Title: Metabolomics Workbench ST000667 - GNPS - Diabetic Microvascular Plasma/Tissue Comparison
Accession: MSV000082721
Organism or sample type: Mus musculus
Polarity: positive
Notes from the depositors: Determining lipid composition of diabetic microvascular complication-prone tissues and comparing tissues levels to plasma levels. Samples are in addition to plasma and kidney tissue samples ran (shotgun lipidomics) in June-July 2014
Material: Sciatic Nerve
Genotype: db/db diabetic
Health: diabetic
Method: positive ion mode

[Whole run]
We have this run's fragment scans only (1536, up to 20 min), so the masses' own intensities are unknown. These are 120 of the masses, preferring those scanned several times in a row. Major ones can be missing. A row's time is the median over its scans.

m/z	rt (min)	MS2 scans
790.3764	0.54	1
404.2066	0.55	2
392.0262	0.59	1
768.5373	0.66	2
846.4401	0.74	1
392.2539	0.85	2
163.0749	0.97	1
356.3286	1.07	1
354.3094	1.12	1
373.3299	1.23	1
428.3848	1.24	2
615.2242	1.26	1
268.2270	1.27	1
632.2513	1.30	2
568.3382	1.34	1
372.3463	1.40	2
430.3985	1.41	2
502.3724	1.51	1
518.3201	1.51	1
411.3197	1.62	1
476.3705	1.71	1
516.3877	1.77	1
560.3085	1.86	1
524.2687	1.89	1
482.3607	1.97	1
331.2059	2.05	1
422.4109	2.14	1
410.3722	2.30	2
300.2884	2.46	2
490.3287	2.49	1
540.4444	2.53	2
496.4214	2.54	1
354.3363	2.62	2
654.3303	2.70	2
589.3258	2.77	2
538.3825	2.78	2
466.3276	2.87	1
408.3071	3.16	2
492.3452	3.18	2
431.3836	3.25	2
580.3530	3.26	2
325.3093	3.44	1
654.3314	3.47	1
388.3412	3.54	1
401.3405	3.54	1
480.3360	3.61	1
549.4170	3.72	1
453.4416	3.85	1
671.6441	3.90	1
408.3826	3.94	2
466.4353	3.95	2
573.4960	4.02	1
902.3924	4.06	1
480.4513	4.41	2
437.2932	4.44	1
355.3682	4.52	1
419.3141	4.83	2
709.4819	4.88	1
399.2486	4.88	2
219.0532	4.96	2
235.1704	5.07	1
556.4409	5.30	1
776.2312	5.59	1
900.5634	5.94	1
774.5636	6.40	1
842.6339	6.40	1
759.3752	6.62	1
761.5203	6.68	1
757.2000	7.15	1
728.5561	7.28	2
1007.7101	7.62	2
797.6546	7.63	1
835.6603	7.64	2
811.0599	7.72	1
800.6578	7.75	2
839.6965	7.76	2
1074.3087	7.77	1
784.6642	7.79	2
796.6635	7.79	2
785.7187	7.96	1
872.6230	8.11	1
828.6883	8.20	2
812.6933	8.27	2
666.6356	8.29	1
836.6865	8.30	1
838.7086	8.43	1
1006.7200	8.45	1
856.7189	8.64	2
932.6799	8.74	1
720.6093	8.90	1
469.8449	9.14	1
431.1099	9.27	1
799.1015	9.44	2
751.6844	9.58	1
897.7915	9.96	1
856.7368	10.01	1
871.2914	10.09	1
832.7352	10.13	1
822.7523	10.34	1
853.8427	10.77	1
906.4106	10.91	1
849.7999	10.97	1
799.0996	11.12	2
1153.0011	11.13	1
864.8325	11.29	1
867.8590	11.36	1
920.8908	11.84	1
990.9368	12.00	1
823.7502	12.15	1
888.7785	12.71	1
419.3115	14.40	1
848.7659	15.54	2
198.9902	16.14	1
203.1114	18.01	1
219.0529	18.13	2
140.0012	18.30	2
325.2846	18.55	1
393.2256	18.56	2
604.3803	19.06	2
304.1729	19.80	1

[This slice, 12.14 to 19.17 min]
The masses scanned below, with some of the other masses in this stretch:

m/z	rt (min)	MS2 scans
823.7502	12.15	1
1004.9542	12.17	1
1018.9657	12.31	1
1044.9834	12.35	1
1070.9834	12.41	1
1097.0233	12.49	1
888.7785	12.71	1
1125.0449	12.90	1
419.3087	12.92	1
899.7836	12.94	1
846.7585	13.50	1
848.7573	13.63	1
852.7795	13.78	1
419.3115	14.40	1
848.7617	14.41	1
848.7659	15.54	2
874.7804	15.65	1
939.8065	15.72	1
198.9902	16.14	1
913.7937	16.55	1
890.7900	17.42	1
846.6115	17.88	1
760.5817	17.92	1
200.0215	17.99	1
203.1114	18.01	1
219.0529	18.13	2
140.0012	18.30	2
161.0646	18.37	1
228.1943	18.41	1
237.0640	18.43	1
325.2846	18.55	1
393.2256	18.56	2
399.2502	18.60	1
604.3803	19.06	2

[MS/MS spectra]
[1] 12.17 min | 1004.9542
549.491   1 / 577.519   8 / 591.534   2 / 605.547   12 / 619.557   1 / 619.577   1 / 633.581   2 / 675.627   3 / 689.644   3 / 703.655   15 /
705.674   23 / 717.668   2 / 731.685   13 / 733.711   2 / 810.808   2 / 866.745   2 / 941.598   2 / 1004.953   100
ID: triacylglycerol; TG 61:1; C64H122O6; [M+NH4]+.
Fragment ions: 1004.953: precursor | 733.711: C48H93O4+ | 705.674: C46H89O4+ | 689.644: C45H85O4+ | 675.627: C44H83O4+ | 633.581: C41H77O4+ | 605.547: C39H73O4+ | 591.534: C38H71O4+ | 577.519: C37H69O4+

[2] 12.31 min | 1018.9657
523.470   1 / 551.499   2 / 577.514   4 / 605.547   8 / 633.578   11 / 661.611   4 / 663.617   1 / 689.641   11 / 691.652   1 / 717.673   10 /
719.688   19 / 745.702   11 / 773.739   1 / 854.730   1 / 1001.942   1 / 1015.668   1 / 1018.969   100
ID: Lipid: TG 62:1 (C65H124O6, [M+NH4]+).
Fragment ions: 1018.969: precursor | 773.739: C51H97O4+ | 719.688: C47H91O4+ | 717.673: C47H89O4+ | 689.641: C45H85O4+ | 661.611: C43H81O4+ | 633.578: C41H77O4+

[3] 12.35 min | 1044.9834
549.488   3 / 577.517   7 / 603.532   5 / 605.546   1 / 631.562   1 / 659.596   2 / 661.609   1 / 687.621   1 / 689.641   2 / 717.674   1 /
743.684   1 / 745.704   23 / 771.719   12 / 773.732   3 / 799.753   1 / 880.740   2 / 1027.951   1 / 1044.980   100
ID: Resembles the [M+NH4]+ spectrum of TG 60:2 (m/z 988.9267); the precursor differs by +C4H8. Likely C67H126O6, observed as [M+NH4]+. The formula is firmer than the structure.
Fragment ions: 1044.980: precursor | 773.732: C50H95NO4+• | 745.704: C49H93O4+ | 717.674: C47H89O4+ | 689.641: C45H85O4+ | 661.609: C43H81O4+ | 659.596: C43H79O4+

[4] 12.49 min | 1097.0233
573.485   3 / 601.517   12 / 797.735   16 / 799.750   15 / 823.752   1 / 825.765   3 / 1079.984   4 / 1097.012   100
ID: C71H134NO6+; most likely C71H130O6 as [M+NH4]+. No structure assigned. Estimated probability 0.98. Class: Glycerolipids.
Fragment ions: 1097.012: precursor | 825.765: C55H101O4+ | 823.752: C55H99O4+ | 799.750: C53H99O4+ | 797.735: C53H97O4+

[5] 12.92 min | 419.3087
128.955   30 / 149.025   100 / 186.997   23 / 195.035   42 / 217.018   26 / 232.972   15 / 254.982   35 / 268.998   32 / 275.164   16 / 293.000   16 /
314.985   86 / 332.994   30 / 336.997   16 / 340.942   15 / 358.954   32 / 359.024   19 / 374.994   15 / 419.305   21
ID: No annotation.

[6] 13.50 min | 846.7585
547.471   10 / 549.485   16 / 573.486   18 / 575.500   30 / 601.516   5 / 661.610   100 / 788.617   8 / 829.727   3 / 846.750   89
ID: C53H100NO6+; most likely C53H96O6 as [M+NH4]+. No structure assigned. Estimated probability 0.99. Class: Glycerolipids.
Fragment ions: 846.750: precursor | 661.610: C43H81O4+ loss of C10H19NO2 | 601.516: C39H69O4+ | 575.500: C37H67O4+ | 573.486: C37H65O4+ | 549.485: C35H65O4+ | 547.471: C35H63O4+

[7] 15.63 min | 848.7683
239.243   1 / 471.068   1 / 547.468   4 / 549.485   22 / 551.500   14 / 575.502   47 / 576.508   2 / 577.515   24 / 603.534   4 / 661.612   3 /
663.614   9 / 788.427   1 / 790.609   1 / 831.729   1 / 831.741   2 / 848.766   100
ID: Composition C53H102NO6+; not identified further. Estimated probability 1.00. Class: Glycerolipids.
Fragment ions: 848.766: precursor | 661.612: C43H81O4+ loss of C10H21NO2 | 603.534: C39H71O4+ | 575.502: C37H67O4+ | 549.485: C35H65O4+

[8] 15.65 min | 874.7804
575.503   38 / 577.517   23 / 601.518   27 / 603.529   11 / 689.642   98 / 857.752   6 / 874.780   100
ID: [M+NH4]+ of TG 52:3, C55H100O6 (rule-based lipid annotation).
Fragment ions: 874.780: precursor | 689.642: C45H85O4+ loss of C10H19NO2 | 601.518: C39H69O4+ | 577.517: C37H69O4+ | 575.503: C37H67O4+

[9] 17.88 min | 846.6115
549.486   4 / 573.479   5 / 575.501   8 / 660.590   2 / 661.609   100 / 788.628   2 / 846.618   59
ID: Best ion formula, uncertain: C46H89NO10P+. Estimated probability 0.89. Class: Glycerophospholipids.
Fragment ions: 846.618: precursor | 575.501: C37H67O4+

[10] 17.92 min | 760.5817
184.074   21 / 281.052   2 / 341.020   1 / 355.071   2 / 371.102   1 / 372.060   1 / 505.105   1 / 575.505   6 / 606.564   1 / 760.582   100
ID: phosphatidylcholine; PC 34:1; C42H82NO8P; [M+H]+. Sum composition; the individual chains are not resolved.
Fragment ions: 760.582: precursor | 575.505: C37H67O4+ | 184.074: C5H15NO4P+

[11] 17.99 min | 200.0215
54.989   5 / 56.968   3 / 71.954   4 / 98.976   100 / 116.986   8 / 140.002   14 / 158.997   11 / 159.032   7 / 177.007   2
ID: Likely calcium adduct ion: CaC6H10NO4+. Estimated probability 0.80.

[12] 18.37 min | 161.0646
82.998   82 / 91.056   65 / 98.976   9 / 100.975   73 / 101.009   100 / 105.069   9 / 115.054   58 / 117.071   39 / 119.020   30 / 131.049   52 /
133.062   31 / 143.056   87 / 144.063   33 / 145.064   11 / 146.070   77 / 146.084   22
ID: Neutral losses: H2O to 143.056.

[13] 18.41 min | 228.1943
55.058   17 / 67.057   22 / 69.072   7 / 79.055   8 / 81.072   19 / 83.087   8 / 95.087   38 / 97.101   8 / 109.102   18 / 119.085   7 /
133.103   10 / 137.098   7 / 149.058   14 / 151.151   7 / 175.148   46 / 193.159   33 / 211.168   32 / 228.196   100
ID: Composition C13H26NO2+; not identified further. Estimated probability 1.00. Class: Fatty Acyls.
Fragment ions: 228.196: precursor | 211.168: C13H23O2+ loss of NH3 | 193.159: C13H21O+ loss of H2O + NH3 | 175.148: C13H19+ loss of 2 H2O + NH3 | 119.085: C9H11+ | 109.102: C8H13+ loss of C5H13NO2 | 97.101: C7H13+ loss of C6H13NO2 | 95.087: C7H11+ loss of C6H15NO2 | 83.087: C6H11+ loss of C7H15NO2 | 79.055: C6H7+

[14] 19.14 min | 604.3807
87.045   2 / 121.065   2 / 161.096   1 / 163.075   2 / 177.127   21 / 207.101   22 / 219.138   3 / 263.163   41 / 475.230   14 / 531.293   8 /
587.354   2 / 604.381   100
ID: Cc1cc(CCC(=O)OCCOCCOCCOC(=O)CCc2cc(C)c(O)c(C(C)(C)C)c2)cc(C(C)(C)C)c1O or a close isomer (C34H50O8, [M+NH4]+). Estimated probability 0.96. Class: Benzene and substituted derivatives.
Candidates for C34H50O8 [M+NH4]+, with the chance of each: 0.42 Cc1cc(CCC(=O)OCCOCCOCCOC(=O)CCc2cc(C)c(O)c(C(C)(C)C)c2)cc(C(C)(C)C)c1O | 0.05 Cc1cc(O)c(C(C)(C)C)cc1CCC(=O)OCCOCCOCCOC(=O)CCc1cc(C(C)(C)C)c(O)cc1C | 0.53 other
Fragment ions: 604.381: precursor | 531.293: C30H43O8+ loss of C4H11N | 475.230: C26H35O8+ loss of C8H19N | 263.163: C16H23O3+ | 219.138: C14H19O2+ | 207.101: C12H15O3+ | 177.127: C12H17O+ | 163.075: C10H11O2+ | 121.065: C8H9O+

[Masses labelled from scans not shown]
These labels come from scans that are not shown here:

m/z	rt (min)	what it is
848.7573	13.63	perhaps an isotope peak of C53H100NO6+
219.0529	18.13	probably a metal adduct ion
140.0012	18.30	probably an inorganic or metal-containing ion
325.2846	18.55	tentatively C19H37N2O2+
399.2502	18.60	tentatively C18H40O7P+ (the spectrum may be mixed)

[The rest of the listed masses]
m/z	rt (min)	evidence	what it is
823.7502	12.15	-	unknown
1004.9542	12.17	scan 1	TG 61:1, C64H122O6 [M+NH4]+
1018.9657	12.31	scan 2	TG 62:1, C65H124O6 [M+NH4]+
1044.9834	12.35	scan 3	probably C67H126O6 [M+NH4]+
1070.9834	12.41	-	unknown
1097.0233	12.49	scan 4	probably C71H130O6 [M+NH4]+
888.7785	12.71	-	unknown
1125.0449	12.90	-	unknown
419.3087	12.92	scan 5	unknown
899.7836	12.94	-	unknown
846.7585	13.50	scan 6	probably C53H96O6 [M+NH4]+
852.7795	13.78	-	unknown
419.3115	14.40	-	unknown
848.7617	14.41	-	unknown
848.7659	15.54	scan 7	C53H102NO6+
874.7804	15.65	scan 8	TG 52:3, C55H100O6 [M+NH4]+
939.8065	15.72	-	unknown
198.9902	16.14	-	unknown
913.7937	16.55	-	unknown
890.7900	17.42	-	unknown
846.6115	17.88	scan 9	tentatively C46H89NO10P+
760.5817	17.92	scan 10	PC 34:1, C42H82NO8P [M+H]+
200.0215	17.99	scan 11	probably a calcium adduct ion
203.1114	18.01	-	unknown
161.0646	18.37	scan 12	unknown
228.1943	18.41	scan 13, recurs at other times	C13H26NO2+ (perhaps background, or a peak's tail)
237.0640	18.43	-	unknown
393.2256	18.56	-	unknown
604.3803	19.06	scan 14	Cc1cc(CCC(=O)OCCOCCOCCOC(=O)CCc2cc(C)c(O)c(C(C)(C)C)c2)cc(C(C)(C)C)c1O or an isomer, C34H50O8 [M+NH4]+, usually a lab contaminant